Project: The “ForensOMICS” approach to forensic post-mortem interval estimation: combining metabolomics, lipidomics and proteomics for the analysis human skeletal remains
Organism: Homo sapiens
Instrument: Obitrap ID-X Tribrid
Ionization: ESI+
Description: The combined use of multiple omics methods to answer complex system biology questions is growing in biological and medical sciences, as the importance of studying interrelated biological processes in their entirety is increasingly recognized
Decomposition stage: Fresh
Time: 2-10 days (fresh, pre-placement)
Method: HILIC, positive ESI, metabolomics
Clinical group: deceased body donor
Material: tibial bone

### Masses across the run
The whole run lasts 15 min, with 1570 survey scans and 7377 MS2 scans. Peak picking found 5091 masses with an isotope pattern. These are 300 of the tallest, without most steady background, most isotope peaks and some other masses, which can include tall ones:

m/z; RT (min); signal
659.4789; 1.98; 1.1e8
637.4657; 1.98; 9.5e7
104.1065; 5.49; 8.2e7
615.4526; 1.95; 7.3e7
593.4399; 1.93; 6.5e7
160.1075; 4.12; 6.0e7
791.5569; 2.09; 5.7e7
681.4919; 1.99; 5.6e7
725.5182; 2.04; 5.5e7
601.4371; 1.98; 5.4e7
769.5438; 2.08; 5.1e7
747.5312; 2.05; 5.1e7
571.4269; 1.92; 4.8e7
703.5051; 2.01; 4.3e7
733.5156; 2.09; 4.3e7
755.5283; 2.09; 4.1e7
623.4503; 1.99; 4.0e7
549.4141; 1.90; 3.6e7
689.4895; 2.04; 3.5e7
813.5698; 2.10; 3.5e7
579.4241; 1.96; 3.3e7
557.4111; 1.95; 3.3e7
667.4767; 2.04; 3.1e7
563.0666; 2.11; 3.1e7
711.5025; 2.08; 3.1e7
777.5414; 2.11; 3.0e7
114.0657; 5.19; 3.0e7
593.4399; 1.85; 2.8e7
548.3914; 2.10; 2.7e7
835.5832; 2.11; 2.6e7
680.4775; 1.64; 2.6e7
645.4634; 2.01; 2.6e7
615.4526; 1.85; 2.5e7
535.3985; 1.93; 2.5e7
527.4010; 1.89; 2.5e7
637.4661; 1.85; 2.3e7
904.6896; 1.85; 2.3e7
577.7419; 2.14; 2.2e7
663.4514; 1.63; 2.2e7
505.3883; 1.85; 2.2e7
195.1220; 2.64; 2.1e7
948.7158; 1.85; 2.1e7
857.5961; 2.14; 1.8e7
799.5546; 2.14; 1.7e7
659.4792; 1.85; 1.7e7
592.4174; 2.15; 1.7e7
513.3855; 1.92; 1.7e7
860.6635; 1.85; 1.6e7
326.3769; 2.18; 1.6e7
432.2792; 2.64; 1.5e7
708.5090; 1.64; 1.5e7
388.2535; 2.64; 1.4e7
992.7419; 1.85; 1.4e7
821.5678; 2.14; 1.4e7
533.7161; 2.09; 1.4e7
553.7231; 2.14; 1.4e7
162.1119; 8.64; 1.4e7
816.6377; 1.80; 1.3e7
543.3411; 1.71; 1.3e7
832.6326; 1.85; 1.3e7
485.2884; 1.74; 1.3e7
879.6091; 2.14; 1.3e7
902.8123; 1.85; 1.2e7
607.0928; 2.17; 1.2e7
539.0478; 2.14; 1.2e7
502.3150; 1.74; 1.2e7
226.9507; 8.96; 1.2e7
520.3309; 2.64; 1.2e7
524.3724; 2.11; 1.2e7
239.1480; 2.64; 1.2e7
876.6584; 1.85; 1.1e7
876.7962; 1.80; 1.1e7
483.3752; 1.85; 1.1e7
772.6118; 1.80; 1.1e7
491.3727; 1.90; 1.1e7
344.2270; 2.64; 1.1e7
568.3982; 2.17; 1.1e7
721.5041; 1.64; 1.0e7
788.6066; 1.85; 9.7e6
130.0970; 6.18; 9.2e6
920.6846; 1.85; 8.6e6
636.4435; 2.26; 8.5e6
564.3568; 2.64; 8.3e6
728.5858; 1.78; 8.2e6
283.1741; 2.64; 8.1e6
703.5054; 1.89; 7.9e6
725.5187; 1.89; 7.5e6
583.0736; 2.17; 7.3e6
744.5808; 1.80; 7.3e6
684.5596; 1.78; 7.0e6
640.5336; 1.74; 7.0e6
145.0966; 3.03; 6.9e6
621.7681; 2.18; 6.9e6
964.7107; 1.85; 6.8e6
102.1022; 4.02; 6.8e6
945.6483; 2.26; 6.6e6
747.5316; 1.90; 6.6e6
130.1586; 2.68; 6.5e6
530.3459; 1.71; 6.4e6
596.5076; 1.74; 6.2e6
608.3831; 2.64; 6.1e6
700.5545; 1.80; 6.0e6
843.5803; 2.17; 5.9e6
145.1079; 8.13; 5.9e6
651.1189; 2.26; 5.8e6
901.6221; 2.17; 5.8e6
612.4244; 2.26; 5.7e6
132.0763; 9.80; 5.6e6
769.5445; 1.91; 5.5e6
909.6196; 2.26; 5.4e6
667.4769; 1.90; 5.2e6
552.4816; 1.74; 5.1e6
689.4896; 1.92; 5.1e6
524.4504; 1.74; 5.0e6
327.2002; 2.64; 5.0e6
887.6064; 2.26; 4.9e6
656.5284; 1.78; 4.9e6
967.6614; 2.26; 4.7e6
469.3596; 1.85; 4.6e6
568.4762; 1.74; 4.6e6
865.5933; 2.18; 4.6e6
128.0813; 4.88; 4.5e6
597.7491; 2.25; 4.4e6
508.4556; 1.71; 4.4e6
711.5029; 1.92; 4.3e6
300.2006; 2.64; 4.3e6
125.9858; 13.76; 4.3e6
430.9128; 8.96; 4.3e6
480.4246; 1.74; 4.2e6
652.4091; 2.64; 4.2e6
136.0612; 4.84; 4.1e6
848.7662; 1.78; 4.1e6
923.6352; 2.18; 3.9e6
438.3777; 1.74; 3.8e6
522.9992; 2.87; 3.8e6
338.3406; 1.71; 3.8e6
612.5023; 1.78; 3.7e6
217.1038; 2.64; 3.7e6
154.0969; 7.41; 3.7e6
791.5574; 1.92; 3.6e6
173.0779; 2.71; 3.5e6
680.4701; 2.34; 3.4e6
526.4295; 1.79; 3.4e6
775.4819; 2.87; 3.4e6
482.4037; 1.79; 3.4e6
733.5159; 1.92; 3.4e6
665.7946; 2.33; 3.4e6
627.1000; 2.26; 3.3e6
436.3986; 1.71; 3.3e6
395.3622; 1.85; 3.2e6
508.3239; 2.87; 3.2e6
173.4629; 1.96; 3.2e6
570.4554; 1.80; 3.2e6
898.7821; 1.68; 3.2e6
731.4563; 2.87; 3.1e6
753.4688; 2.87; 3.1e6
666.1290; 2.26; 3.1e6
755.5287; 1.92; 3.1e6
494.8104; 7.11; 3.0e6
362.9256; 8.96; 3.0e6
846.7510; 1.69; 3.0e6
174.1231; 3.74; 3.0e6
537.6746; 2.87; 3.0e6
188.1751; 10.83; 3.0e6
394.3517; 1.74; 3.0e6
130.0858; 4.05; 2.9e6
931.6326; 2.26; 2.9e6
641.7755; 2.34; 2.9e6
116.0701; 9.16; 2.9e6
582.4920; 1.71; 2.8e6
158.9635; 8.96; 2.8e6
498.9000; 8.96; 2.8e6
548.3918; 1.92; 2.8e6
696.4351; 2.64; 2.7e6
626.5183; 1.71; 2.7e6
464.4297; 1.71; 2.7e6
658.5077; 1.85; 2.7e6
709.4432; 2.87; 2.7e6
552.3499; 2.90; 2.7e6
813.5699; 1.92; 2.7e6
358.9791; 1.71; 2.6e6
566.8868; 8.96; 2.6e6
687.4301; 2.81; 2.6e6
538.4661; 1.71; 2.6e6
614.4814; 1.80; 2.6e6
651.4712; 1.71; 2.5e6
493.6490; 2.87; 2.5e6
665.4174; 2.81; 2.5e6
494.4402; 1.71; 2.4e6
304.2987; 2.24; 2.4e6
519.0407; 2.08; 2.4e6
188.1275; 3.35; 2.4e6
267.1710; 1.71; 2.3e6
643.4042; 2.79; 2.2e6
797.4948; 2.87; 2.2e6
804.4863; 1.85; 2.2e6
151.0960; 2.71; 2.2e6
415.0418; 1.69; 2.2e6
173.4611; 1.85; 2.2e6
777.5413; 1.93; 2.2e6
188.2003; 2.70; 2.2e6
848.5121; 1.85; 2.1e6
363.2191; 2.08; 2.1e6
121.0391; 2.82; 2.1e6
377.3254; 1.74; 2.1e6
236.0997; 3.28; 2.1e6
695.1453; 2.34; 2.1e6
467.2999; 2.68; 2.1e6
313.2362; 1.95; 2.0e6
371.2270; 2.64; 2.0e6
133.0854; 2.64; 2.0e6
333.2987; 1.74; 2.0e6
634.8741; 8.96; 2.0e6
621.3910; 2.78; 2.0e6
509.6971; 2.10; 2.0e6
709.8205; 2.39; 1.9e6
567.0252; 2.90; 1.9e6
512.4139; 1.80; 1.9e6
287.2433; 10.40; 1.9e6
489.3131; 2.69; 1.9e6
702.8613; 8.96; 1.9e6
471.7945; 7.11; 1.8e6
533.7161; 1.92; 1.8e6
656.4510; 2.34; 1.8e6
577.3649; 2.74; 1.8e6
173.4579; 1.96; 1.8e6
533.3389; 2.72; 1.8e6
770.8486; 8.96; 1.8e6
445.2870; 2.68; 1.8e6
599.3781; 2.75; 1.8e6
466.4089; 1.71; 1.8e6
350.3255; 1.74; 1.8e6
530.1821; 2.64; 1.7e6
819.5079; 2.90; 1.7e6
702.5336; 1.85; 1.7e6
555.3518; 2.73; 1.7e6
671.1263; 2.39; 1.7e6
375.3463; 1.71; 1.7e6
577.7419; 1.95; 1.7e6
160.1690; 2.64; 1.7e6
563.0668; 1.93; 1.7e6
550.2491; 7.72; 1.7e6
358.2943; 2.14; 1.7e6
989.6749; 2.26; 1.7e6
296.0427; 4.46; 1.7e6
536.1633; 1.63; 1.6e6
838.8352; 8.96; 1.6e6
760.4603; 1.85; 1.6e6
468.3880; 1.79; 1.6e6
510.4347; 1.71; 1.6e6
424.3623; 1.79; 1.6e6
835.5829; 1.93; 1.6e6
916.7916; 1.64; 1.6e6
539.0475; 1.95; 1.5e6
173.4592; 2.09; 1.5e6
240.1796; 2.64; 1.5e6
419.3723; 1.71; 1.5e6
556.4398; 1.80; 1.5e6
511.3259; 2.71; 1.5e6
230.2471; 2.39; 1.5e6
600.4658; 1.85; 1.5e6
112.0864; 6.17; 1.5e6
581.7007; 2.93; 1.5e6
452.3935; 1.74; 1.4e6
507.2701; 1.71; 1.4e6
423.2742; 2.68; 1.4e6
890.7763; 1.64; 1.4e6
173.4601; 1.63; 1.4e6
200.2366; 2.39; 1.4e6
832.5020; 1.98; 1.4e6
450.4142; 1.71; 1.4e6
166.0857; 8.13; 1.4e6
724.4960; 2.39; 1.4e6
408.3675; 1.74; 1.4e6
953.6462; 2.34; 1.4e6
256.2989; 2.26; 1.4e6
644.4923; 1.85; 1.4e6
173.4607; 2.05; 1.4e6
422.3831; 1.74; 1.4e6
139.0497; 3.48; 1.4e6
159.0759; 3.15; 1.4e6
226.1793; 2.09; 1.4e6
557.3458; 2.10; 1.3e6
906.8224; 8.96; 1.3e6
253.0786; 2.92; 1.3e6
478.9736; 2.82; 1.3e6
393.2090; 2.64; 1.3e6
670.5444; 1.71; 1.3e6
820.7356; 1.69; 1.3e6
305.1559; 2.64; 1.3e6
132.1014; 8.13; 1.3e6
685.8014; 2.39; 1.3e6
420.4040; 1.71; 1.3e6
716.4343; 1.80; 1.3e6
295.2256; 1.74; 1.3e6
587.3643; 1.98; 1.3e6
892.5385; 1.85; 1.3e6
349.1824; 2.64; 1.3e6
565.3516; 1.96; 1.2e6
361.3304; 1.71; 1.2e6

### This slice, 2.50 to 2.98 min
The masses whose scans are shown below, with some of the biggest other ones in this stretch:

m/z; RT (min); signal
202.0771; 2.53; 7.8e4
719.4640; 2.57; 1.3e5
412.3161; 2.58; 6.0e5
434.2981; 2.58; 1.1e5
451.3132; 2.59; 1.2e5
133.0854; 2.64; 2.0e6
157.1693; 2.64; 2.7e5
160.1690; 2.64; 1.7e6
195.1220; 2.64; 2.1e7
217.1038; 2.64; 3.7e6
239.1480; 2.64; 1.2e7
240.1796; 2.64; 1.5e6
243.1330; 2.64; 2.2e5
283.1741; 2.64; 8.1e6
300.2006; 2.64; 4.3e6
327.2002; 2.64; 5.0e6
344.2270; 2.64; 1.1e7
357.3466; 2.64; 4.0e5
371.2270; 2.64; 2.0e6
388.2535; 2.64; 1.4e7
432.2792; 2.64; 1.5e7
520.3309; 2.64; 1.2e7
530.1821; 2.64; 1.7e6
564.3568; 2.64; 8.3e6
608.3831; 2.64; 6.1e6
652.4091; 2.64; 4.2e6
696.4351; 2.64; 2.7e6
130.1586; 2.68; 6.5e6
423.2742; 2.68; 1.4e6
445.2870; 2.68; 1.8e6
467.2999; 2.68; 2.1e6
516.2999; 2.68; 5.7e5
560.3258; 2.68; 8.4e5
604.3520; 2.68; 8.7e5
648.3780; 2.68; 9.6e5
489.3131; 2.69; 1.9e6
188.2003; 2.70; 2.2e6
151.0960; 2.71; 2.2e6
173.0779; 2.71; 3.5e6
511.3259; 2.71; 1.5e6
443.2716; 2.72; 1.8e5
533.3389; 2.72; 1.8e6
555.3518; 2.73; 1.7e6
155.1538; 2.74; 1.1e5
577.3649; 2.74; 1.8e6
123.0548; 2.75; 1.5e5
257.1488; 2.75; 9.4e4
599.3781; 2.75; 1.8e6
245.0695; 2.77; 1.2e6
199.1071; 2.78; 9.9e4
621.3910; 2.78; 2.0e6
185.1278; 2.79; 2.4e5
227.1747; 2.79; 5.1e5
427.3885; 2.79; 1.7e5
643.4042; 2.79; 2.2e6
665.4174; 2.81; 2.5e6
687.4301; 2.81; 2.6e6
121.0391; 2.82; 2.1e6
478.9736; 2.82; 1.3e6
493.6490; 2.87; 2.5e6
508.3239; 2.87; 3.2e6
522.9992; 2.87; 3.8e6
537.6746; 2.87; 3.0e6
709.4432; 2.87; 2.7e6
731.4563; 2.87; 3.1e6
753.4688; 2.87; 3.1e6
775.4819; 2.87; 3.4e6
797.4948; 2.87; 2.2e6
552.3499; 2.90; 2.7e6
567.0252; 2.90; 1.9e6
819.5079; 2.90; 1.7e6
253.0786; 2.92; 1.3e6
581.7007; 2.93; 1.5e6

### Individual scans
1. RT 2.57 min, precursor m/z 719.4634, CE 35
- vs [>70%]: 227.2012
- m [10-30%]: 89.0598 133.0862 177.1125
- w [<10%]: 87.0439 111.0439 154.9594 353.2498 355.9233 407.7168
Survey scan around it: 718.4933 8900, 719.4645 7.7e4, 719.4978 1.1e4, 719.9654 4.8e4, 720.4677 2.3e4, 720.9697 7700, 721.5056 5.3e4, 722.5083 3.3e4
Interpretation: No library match. No confident formula.

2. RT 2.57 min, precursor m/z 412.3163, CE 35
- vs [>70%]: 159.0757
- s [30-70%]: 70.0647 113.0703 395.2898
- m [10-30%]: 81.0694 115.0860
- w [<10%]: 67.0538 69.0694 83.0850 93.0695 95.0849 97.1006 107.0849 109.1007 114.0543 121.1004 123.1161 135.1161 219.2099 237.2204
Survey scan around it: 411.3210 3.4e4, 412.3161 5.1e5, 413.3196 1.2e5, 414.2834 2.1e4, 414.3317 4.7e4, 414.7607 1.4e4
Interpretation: A weak lead: FA 16:1 amide of citrulline, C22H41N3O4, [M+H]+.
Assigned peaks: 69.0694 C5H9+; 70.0647 C4H8N+; 81.0694 C6H9+; 83.0850 C6H11+; 93.0695 C7H9+; 95.0849 C7H11+; 97.1006 C7H13+; 107.0849 C8H11+; 113.0703 C5H9N2O+; 114.0543 C5H8NO2+; 115.0860 C5H11N2O+; 121.1004 C9H13+; 135.1161 C10H15+; 159.0757 C6H11N2O3+; 219.2099 C16H27+; 237.2204 C16H29O+; 395.2898 C22H39N2O4+ loss of NH3

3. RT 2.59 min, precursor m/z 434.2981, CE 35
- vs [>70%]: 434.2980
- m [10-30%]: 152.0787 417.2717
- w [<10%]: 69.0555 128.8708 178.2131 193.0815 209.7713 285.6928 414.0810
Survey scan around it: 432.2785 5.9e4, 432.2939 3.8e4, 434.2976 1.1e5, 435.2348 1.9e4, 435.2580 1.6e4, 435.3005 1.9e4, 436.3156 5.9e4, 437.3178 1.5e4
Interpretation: Appears at about the same time as scan 2, and together they fit one molecule, C22H41N3O4, as [M+H]+ there and [M+Na]+ here. So this ion is probably C22H41N3NaO4+.

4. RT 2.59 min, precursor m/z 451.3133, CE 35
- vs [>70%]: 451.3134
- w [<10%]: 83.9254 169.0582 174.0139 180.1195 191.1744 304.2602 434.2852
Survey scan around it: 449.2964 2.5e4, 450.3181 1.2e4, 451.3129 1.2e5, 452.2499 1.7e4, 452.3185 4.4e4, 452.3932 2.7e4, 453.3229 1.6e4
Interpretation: Ion C23H44N2NaO5+, likely [M+Na]+ of C23H44N2O5; structure open. Class: Carboxylic acids and derivatives. A better scan would help confirm this.
Assigned peaks: 169.0582 C5H10N2NaO3+; 191.1744 C9H23N2O2+; 304.2602 C18H35NNaO+; 434.2852 C23H41NNaO5+ loss of NH3; 451.3134 precursor
Chance of each structure for C23H44N2O5 [M+Na]+: CCCCCCCCCCCCCCCC(O)CC(=O)NC(CCC(N)=O)C(=O)O (in silico) (17%); CCCCCCC(O)CCCCCCCCCCC(=O)NC(CCC(N)=O)C(=O)O (in silico) (5%); none of these (78%)

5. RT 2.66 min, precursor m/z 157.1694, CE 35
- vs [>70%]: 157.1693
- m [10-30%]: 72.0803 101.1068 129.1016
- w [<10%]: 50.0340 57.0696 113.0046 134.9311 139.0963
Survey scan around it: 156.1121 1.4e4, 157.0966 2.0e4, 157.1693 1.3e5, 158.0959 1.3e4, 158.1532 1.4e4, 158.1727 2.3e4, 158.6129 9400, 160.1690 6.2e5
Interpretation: Ion C9H21N2+, likely [M+H]+ of C9H20N2; structure open.
Assigned peaks: 57.0696 C4H9+; 72.0803 C4H10N+ loss of C5H11N; 101.1068 C5H13N2+ loss of C4H8; 157.1693 precursor

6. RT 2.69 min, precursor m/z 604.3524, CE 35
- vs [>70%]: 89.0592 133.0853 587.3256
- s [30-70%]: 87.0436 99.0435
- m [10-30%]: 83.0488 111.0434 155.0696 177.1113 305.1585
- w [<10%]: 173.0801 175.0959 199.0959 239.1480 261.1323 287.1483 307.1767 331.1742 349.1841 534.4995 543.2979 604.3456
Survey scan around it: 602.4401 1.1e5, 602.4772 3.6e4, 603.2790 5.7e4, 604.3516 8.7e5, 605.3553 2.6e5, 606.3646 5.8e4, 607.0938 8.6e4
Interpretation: Ion C26H54NO14+, likely [M+NH4]+ of C26H50O14; structure open.
Assigned peaks: 83.0488 C5H7O+; 87.0436 C4H7O2+; 89.0592 C4H9O2+; 99.0435 C5H7O2+; 111.0434 C6H7O2+; 133.0853 C6H13O3+; 155.0696 C8H11O3+; 173.0801 C8H13O4+; 175.0959 C8H15O4+; 177.1113 C8H17O4+; 199.0959 C10H15O4+; 239.1480 C10H23O6+; 261.1323 C12H21O6+; 287.1483 C14H23O6+; 305.1585 C14H25O7+; 331.1742 C16H27O7+; 543.2979 C24H47O13+ loss of C2H7NO; 587.3256 C26H51O14+ loss of NH3; 604.3456 precursor

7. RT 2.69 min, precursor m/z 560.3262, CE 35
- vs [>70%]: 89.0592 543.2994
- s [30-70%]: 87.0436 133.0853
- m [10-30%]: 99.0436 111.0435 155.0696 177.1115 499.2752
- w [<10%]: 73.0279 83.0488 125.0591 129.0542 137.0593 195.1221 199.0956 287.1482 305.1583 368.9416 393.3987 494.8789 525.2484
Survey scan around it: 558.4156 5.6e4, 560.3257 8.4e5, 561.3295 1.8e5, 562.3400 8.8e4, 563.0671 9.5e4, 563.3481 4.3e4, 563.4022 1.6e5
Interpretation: Ion C24H50NO13+, likely [M+NH4]+ of C24H46O13; structure open.
Assigned peaks: 73.0279 C3H5O2+; 83.0488 C5H7O+; 87.0436 C4H7O2+; 89.0592 C4H9O2+; 99.0436 C5H7O2+; 111.0435 C6H7O2+; 125.0591 C7H9O2+; 129.0542 C6H9O3+; 133.0853 C6H13O3+; 137.0593 C8H9O2+; 155.0696 C8H11O3+; 177.1115 C8H17O4+; 195.1221 C8H19O5+; 199.0956 C10H15O4+; 287.1482 C14H23O6+; 305.1583 C14H25O7+; 543.2994 C24H47O13+ loss of NH3

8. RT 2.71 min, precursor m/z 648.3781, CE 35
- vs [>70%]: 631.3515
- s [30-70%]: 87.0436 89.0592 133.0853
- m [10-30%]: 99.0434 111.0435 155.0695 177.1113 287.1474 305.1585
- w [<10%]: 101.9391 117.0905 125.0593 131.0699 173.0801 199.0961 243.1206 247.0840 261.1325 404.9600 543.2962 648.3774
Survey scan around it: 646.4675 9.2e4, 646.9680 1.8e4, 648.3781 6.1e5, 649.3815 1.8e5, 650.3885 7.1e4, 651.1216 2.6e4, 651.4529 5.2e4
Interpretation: Ion C28H58NO15+, likely [M+NH4]+ of C28H54O15; structure open.
Assigned peaks: 87.0436 C4H7O2+; 89.0592 C4H9O2+; 99.0434 C5H7O2+; 111.0435 C6H7O2+; 117.0905 C6H13O2+; 125.0593 C7H9O2+; 131.0699 C6H11O3+; 133.0853 C6H13O3+; 155.0695 C8H11O3+; 173.0801 C8H13O4+; 177.1113 C8H17O4+; 199.0961 C10H15O4+; 243.1206 C12H19O5+; 261.1325 C12H21O6+; 287.1474 C14H23O6+; 305.1585 C14H25O7+; 543.2962 C24H47O13+; 631.3515 C28H55O15+ loss of NH3; 648.3774 precursor
Chance of each structure for C28H54O15 [M+NH4]+: OCCOCCOCCOCCOCCOCCOC1COC2C(OCCOCCOCCOCCOCCO)COC12 (in silico) (8%); O=C(O)CCCCC(=O)OCCOCCOCCOCCOCCOCCOCCOCCOCCOCCOCCO (5%); none of these (87%)

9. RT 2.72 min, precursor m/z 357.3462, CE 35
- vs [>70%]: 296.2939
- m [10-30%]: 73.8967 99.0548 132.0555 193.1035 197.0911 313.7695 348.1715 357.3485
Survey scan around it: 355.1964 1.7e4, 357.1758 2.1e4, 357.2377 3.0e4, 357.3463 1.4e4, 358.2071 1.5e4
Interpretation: Ion formula probably C21H45N2O2+. A better scan would help confirm this. The spectrum may be mixed.

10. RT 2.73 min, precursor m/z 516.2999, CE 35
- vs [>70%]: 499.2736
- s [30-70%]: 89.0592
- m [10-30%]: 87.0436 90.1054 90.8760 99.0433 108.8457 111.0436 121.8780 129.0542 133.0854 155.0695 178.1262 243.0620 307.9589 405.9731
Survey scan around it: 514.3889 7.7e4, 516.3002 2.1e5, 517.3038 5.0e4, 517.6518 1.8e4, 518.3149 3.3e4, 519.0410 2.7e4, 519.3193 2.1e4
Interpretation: Ion C22H46NO12+, likely [M+NH4]+ of C22H42O12; structure open. A better scan would help confirm this.
Assigned peaks: 87.0436 C4H7O2+; 89.0592 C4H9O2+; 99.0433 C5H7O2+; 111.0436 C6H7O2+; 129.0542 C6H9O3+; 133.0854 C6H13O3+; 155.0695 C8H11O3+; 499.2736 C22H43O12+ loss of NH3
Chance of each structure for C22H42O12 [M+NH4]+: OCCOCCOCCOCCOC1COC2C(OCCOCCOCCOCCO)COC12 (33%); O=C(CCCCC(=O)OCCOCCOCCOCCO)OCCOCCOCCOCCO (5%); none of these (62%)

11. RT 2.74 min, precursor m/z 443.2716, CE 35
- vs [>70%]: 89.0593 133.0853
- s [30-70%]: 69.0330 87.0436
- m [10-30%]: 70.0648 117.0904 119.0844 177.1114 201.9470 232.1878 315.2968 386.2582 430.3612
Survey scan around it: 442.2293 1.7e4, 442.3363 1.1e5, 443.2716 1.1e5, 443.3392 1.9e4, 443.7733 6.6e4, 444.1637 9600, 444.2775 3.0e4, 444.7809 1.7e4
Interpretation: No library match. No confident formula.

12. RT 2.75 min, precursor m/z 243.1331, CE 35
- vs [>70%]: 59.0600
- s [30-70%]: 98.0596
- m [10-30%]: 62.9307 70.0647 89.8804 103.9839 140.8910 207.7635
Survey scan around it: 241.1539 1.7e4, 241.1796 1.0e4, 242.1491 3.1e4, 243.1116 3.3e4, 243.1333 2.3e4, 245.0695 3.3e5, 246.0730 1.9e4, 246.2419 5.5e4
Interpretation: Ion C11H19N2O4+, likely [M+H]+ of C11H18N2O4; structure open. Class: Carboxylic acids and derivatives. The spectrum may be mixed.
Assigned peaks: 59.0600 C2H7N2+; 70.0647 C4H8N+; 98.0596 C5H8NO+
Chance of each structure for C11H18N2O4 [M+H]+: CC(C)C(NC(=O)C1CCCN1C=O)C(=O)O (in silico) (8%); CC(C)C(NC(=O)CN1CCCC1=O)C(=O)O (5%); none of these (87%)

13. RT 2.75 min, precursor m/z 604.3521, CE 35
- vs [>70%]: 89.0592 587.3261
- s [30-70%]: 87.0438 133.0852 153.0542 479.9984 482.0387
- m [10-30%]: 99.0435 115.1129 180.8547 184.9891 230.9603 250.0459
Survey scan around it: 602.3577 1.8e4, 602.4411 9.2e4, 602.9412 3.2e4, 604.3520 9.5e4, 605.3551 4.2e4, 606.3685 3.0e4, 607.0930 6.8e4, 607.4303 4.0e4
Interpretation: Ion C26H54NO14+, likely [M+NH4]+ of C26H50O14; structure open. A better scan would help confirm this.
Assigned peaks: 87.0438 C4H7O2+; 89.0592 C4H9O2+; 99.0435 C5H7O2+; 133.0852 C6H13O3+; 153.0542 C8H9O3+; 250.0459 C12H10O6+•; 587.3261 C26H51O14+ loss of NH3

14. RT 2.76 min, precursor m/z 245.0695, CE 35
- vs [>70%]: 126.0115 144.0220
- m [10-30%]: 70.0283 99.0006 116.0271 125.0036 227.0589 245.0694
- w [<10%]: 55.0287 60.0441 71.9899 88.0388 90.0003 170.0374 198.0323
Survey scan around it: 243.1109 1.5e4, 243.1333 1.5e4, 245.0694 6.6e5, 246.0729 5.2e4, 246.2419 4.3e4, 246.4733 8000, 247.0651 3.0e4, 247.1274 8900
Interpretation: [M+H]+ of C8H12N4O3S; best candidate, uncertain: CON=C(C(=O)NCCO)c1csc(N)n1.
Assigned peaks: 70.0283 C3H4NO+; 71.9899 C2H2NS+; 88.0388 C3H6NO2+; 99.0006 C3H3N2S+; 116.0271 C3H6N3S+; 125.0036 C4H3N3S+•; 126.0115 C4H4N3S+; 144.0220 C4H6N3OS+; 170.0374 C6H8N3OS+ loss of C2H5NO2; 198.0323 C7H8N3O2S+ loss of CH5NO; 227.0589 C8H11N4O2S+ loss of H2O; 245.0694 precursor
Chance of each structure for C8H12N4O3S [M+H]+: CON=C(C(=O)NCCO)c1csc(N)n1 (56%); none of these (44%)

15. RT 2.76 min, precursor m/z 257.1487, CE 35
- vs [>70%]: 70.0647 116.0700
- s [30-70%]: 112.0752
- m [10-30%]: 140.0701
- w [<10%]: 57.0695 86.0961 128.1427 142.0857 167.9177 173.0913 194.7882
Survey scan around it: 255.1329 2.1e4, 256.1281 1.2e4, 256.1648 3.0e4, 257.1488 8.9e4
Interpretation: Ion C12H21N2O4+, likely [M+H]+ of C12H20N2O4; structure open. Class: Carboxylic acids and derivatives.
Assigned peaks: 57.0695 C4H9+; 70.0647 C4H8N+; 86.0961 C5H12N+; 112.0752 C6H10NO+; 116.0700 C5H10NO2+; 128.1427 C8H18N+; 140.0701 C7H10NO2+; 142.0857 C7H12NO2+; 173.0913 C7H13N2O3+ loss of C5H8O
Chance of each structure for C12H20N2O4 [M+H]+: CC(C)CC(=O)NCC(=O)N1CCCC1C(=O)O (in silico) (7%); CCCCC(=O)NCC(=O)N1CCCC1C(=O)O (in silico) (3%); none of these (90%)

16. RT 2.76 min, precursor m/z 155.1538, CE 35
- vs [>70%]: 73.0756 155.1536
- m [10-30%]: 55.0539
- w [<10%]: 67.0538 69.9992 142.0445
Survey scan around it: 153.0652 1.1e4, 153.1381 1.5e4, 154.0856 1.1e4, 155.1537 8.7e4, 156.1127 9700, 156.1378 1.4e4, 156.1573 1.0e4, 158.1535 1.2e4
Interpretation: Ion C9H19N2+, likely [M+H]+ of C9H18N2; structure open. Class: Organonitrogen compounds.
Assigned peaks: 55.0539 C4H7+; 67.0538 C5H7+ loss of C4H12N2; 73.0756 C3H9N2+ loss of C6H10; 155.1536 precursor
Chance of each structure for C9H18N2 [M+H]+: N'-cyclohexyl-N,N-dimethylmethanimidamide, CN(C)C=NC1CCCCC1 (13%); 1-cyclohexylpyrazolidine, C1CCC(N2CCCN2)CC1 (5%); none of these (82%)

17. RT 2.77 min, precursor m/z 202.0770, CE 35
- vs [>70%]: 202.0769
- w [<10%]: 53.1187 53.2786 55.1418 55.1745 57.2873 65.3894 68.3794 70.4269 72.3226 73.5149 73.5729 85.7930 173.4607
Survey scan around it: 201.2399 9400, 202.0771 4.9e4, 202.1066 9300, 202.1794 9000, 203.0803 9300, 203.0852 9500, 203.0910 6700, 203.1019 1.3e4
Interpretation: Reads as inorganic or metal-containing ion. A better scan would help confirm this.

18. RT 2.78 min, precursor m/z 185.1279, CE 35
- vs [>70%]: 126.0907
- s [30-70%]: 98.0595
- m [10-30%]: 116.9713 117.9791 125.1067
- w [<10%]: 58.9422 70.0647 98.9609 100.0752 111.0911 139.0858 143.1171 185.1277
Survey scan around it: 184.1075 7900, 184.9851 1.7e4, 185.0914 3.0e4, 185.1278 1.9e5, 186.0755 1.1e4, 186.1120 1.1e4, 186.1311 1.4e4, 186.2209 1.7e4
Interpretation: Likely N-[3-(2-oxopyrrolidin-1-yl)propyl]acetamide, CC(=O)NCCCN1CCCC1=O (C9H16N2O2, [M+H]+). Class: Pyrrolidines.
Assigned peaks: 70.0647 C4H8N+ pyrrolinium (proline/pyrrolidine immonium); 98.0595 C5H8NO+ loss of C4H9NO; 100.0752 C5H10NO+ loss of C4H7NO; 111.0911 C6H11N2+ loss of C3H6O2; 125.1067 C7H13N2+ loss of C2H4O2; 126.0907 C7H12NO+ loss of C2H5NO; 143.1171 C7H15N2O+ loss of C2H2O; 185.1277 precursor
Chance of each structure for C9H16N2O2 [M+H]+: N-[3-(2-oxopyrrolidin-1-yl)propyl]acetamide, CC(=O)NCCCN1CCCC1=O (76%); none of these (24%)

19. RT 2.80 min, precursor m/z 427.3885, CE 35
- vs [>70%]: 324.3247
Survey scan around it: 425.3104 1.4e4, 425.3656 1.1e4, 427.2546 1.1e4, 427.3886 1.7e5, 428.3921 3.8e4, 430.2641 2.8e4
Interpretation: [M+H]+ of C25H50N2O3; a weak lead is carboxymethyl-dimethyl-[3-(octadecanoylamino)propyl]azanium, CCCCCCCCCCCCCCCCCC(=O)NCCC[N+](C)(C)CC(=O)[O-] or something close to it. Class: Carboxylic acids and derivatives.
Assigned peaks: 324.3247 C21H42NO+

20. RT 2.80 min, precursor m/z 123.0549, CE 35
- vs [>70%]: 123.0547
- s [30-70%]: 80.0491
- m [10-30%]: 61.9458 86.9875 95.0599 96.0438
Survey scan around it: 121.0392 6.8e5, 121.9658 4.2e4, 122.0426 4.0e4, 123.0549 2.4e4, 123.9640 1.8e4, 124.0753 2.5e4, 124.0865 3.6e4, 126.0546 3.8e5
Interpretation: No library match. No confident formula. Losses from the precursor: HCN to 96.0438, CO to 95.0599, HNCO to 80.0491.

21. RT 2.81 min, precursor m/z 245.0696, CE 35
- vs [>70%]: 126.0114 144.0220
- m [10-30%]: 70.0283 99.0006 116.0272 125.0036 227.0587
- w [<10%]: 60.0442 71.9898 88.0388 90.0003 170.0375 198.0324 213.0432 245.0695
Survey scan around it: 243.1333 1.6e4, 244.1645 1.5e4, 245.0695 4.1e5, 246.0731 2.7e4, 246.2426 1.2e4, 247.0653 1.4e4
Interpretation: [M+H]+ of C8H12N4O3S; best candidate, uncertain: CON=C(C(=O)NCCO)c1csc(N)n1.
Assigned peaks: 60.0442 C2H6NO+; 70.0283 C3H4NO+; 71.9898 C2H2NS+; 88.0388 C3H6NO2+; 99.0006 C3H3N2S+; 116.0272 C3H6N3S+; 125.0036 C4H3N3S+•; 126.0114 C4H4N3S+; 144.0220 C4H6N3OS+; 170.0375 C6H8N3OS+ loss of C2H5NO2; 198.0324 C7H8N3O2S+ loss of CH5NO; 227.0587 C8H11N4O2S+ loss of H2O; 245.0695 precursor
Chance of each structure for C8H12N4O3S [M+H]+: CON=C(C(=O)NCCO)c1csc(N)n1 (56%); none of these (44%)

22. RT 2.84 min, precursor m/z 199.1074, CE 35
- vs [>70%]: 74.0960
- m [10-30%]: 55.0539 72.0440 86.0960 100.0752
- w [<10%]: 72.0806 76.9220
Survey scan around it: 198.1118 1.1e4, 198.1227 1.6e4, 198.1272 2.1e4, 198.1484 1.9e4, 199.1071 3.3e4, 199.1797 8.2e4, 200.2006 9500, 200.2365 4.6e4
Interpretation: Ion C9H15N2O3+, likely [M+H]+ of C9H14N2O3; structure open. The spectrum may be mixed.
Assigned peaks: 55.0539 C4H7+; 72.0440 C3H6NO+; 72.0806 C4H10N+; 74.0960 C4H12N+; 86.0960 C5H12N+; 100.0752 C5H10NO+ loss of C4H5NO2

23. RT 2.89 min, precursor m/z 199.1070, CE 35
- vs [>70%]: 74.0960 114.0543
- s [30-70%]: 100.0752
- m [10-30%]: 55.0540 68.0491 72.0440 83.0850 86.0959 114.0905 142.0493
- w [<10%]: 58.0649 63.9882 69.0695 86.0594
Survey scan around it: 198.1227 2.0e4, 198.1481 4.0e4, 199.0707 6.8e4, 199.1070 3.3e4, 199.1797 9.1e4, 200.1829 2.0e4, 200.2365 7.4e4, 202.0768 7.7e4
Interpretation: Ion C9H15N2O3+, likely [M+H]+ of C9H14N2O3; structure open. Class: Carboxylic acids and derivatives. The spectrum may be mixed.
Assigned peaks: 55.0540 C4H7+; 58.0649 C3H8N+; 68.0491 C4H6N+; 69.0695 C5H9+; 72.0440 C3H6NO+; 74.0960 C4H12N+; 83.0850 C6H11+; 86.0594 C4H8NO+; 86.0959 C5H12N+; 100.0752 C5H10NO+ loss of C4H5NO2; 114.0543 C5H8NO2+ loss of C4H7NO; 114.0905 C6H12NO+ loss of C3H3NO2; 142.0493 C6H8NO3+ loss of C3H7N

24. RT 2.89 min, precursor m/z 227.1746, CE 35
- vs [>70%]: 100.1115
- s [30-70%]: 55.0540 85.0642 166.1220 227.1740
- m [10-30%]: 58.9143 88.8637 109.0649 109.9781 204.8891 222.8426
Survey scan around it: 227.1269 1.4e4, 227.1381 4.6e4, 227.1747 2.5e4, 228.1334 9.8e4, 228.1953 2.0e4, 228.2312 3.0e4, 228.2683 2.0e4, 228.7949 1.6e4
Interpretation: Ion formula probably C12H23N2O2+. The spectrum may be mixed.
Assigned peaks: 55.0540 C4H7+; 85.0642 C5H9O+; 100.1115 C6H14N+; 109.0649 C7H9O+; 166.1220 C10H16NO+ loss of C2H7NO; 227.1740 precursor
Chance of each structure for C12H22N2O2 [M+H]+: 1,8-diazacyclotetradecane-2,7-dione, O=C1CCCCC(=O)NCCCCCCN1 (16%); N'-hex-5-enylhexanediamide, C=CCCCCNC(=O)CCCCC(N)=O (4%); none of these (80%)

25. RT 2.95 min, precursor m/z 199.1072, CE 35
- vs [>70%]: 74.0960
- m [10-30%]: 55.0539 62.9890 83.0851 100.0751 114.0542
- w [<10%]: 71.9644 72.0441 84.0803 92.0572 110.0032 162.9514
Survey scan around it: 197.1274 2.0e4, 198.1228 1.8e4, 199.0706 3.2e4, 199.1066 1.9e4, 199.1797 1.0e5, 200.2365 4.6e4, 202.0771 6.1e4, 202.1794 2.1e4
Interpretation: Ion C9H15N2O3+, likely [M+H]+ of C9H14N2O3; structure open. The spectrum may be mixed.
Assigned peaks: 55.0539 C4H7+; 72.0441 C3H6NO+; 74.0960 C4H12N+; 83.0851 C6H11+; 84.0803 C5H10N+; 100.0751 C5H10NO+ loss of C4H5NO2; 114.0542 C5H8NO2+ loss of C4H7NO

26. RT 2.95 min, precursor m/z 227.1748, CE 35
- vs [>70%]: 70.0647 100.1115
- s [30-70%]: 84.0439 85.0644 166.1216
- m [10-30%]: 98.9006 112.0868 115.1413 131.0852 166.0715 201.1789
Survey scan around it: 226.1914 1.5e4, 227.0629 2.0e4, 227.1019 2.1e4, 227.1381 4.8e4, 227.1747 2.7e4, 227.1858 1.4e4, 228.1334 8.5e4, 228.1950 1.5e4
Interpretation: Ion formula probably C12H23N2O2+. The spectrum may be mixed.
Assigned peaks: 70.0647 C4H8N+; 84.0439 C4H6NO+; 85.0644 C5H9O+; 100.1115 C6H14N+; 131.0852 C10H11+; 166.1216 C10H16NO+ loss of C2H7NO

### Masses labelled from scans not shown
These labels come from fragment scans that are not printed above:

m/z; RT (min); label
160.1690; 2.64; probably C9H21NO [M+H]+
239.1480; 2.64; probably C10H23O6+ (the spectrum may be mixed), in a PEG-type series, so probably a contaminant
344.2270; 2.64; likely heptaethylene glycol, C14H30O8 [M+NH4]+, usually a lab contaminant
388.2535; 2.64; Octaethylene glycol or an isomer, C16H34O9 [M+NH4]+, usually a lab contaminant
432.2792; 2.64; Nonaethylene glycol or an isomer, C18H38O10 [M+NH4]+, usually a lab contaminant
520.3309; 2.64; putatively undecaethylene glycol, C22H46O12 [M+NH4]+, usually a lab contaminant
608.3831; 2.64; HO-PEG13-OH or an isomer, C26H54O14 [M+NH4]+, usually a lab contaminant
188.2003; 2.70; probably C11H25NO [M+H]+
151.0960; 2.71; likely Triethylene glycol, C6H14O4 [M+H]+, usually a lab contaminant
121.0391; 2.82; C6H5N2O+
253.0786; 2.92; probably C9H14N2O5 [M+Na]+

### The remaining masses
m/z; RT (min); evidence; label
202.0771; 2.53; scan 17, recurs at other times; probably an inorganic or metal-containing ion (perhaps background, or a peak's tail)
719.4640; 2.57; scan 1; unknown
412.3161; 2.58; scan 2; tentatively FA 16:1 amide of citrulline, C22H41N3O4 [M+H]+
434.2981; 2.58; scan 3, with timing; probably [M+Na]+ of the molecule that gives 412.3161 (tentatively FA 16:1 amide of citrulline)
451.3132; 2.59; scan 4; probably C23H44N2O5 [M+Na]+
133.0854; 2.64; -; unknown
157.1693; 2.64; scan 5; probably C9H20N2 [M+H]+
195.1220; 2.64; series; likely a PEG-type polymer or detergent, one of a series 44.026 Da apart in neutral mass
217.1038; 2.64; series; likely a PEG-type polymer or detergent, one of a series 44.026 Da apart in neutral mass
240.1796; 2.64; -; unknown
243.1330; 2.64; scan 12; probably C11H18N2O4 [M+H]+ (the spectrum may be mixed)
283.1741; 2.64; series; likely a PEG-type polymer or detergent, one of a series 44.026 Da apart in neutral mass
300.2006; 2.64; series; likely a PEG-type polymer or detergent, one of a series 44.026 Da apart in neutral mass
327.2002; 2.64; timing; probably [M+H]+ of the molecule that gives 344.2270 (likely heptaethylene glycol), usually a lab contaminant
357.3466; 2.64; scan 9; tentatively C21H45N2O2+ (the spectrum may be mixed)
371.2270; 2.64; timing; probably [M+H]+ of the molecule that gives 388.2535 (Octaethylene glycol or an isomer), usually a lab contaminant
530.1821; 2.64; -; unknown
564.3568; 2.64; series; likely a PEG-type polymer or detergent, one of a series 44.026 Da apart in neutral mass
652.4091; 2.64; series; likely a PEG-type polymer or detergent, one of a series 44.026 Da apart in neutral mass
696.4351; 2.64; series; likely a PEG-type polymer or detergent, one of a series 44.026 Da apart in neutral mass
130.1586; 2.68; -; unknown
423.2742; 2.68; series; likely a PEG-type polymer or detergent, one of a series 44.026 Da apart in neutral mass
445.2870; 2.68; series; likely a PEG-type polymer or detergent, one of a series 44.026 Da apart in neutral mass
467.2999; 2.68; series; likely a PEG-type polymer or detergent, one of a series 44.026 Da apart in neutral mass
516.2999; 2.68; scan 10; probably C22H42O12 [M+NH4]+, in a PEG-type series, so probably a contaminant
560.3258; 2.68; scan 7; probably C24H46O13 [M+NH4]+, in a PEG-type series, so probably a contaminant
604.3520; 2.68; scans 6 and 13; probably C26H50O14 [M+NH4]+, in a PEG-type series, so probably a contaminant
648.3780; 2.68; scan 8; probably C28H54O15 [M+NH4]+, in a PEG-type series, so probably a contaminant
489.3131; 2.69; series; likely a PEG-type polymer or detergent, one of a series 44.026 Da apart in neutral mass
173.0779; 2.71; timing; probably [M+Na]+ of the molecule that gives 151.0960 (likely Triethylene glycol), usually a lab contaminant
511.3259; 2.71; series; likely a PEG-type polymer or detergent, one of a series 44.026 Da apart in neutral mass
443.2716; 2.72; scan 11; unknown
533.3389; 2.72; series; likely a PEG-type polymer or detergent, one of a series 44.026 Da apart in neutral mass
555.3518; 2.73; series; likely a PEG-type polymer or detergent, one of a series 44.026 Da apart in neutral mass
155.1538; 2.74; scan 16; probably C9H18N2 [M+H]+
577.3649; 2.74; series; likely a PEG-type polymer or detergent, one of a series 44.026 Da apart in neutral mass
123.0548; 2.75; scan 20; unknown
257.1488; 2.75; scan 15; probably C12H20N2O4 [M+H]+
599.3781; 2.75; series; likely a PEG-type polymer or detergent, one of a series 44.026 Da apart in neutral mass
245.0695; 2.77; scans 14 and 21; tentatively CON=C(C(=O)NCCO)c1csc(N)n1, C8H12N4O3S [M+H]+
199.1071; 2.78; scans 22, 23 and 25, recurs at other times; probably C9H14N2O3 [M+H]+ (the spectrum may be mixed) (perhaps background, or a peak's tail)
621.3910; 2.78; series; likely a PEG-type polymer or detergent, one of a series 44.026 Da apart in neutral mass
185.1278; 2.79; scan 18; likely N-[3-(2-oxopyrrolidin-1-yl)propyl]acetamide, C9H16N2O2 [M+H]+
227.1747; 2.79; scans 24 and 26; tentatively C12H23N2O2+ (the spectrum may be mixed)
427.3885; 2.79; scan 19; tentatively carboxymethyl-dimethyl-[3-(octadecanoylamino)propyl]azanium or an isomer, C25H50N2O3 [M+H]+, usually a lab contaminant
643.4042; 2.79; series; likely a PEG-type polymer or detergent, one of a series 44.026 Da apart in neutral mass
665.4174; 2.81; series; likely a PEG-type polymer or detergent, one of a series 44.026 Da apart in neutral mass
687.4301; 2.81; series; likely a PEG-type polymer or detergent, one of a series 44.026 Da apart in neutral mass
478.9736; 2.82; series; likely a PEG-type polymer or detergent, one of a series 44.026 Da apart in neutral mass
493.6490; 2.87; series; likely a PEG-type polymer or detergent, one of a series 44.026 Da apart in neutral mass
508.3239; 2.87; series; likely a PEG-type polymer or detergent, one of a series 44.026 Da apart in neutral mass
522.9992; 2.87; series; likely a PEG-type polymer or detergent, one of a series 44.026 Da apart in neutral mass
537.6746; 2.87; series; likely a PEG-type polymer or detergent, one of a series 44.026 Da apart in neutral mass
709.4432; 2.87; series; likely a PEG-type polymer or detergent, one of a series 44.026 Da apart in neutral mass
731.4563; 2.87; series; likely a PEG-type polymer or detergent, one of a series 44.026 Da apart in neutral mass
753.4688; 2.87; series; likely a PEG-type polymer or detergent, one of a series 44.026 Da apart in neutral mass
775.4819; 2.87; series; likely a PEG-type polymer or detergent, one of a series 44.026 Da apart in neutral mass
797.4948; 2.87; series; likely a PEG-type polymer or detergent, one of a series 44.026 Da apart in neutral mass
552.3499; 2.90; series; likely a PEG-type polymer or detergent, one of a series 44.026 Da apart in neutral mass
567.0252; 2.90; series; likely a PEG-type polymer or detergent, one of a series 44.026 Da apart in neutral mass
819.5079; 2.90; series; likely a PEG-type polymer or detergent, one of a series 44.026 Da apart in neutral mass
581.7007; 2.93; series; likely a PEG-type polymer or detergent, one of a series 44.026 Da apart in neutral mass

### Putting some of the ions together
- At 2.58 min, 2 masses probably come from one molecule, tentatively FA 16:1 amide of citrulline (C22H41N3O4): 412.3161 [M+H]+ and 434.2981 [M+Na]+.
- At 2.64 min, 2 masses probably come from one molecule, Octaethylene glycol or an isomer (C16H34O9), usually a lab contaminant: 388.2535 [M+NH4]+ and 371.2270 [M+H]+.
- At 2.64 min, 2 masses probably come from one molecule, likely heptaethylene glycol (C14H30O8), usually a lab contaminant: 344.2270 [M+NH4]+ and 327.2002 [M+H]+.
- At 2.71 min, 2 masses probably come from one molecule, likely Triethylene glycol (C6H14O4), usually a lab contaminant: 151.0960 [M+H]+ and 173.0779 [M+Na]+.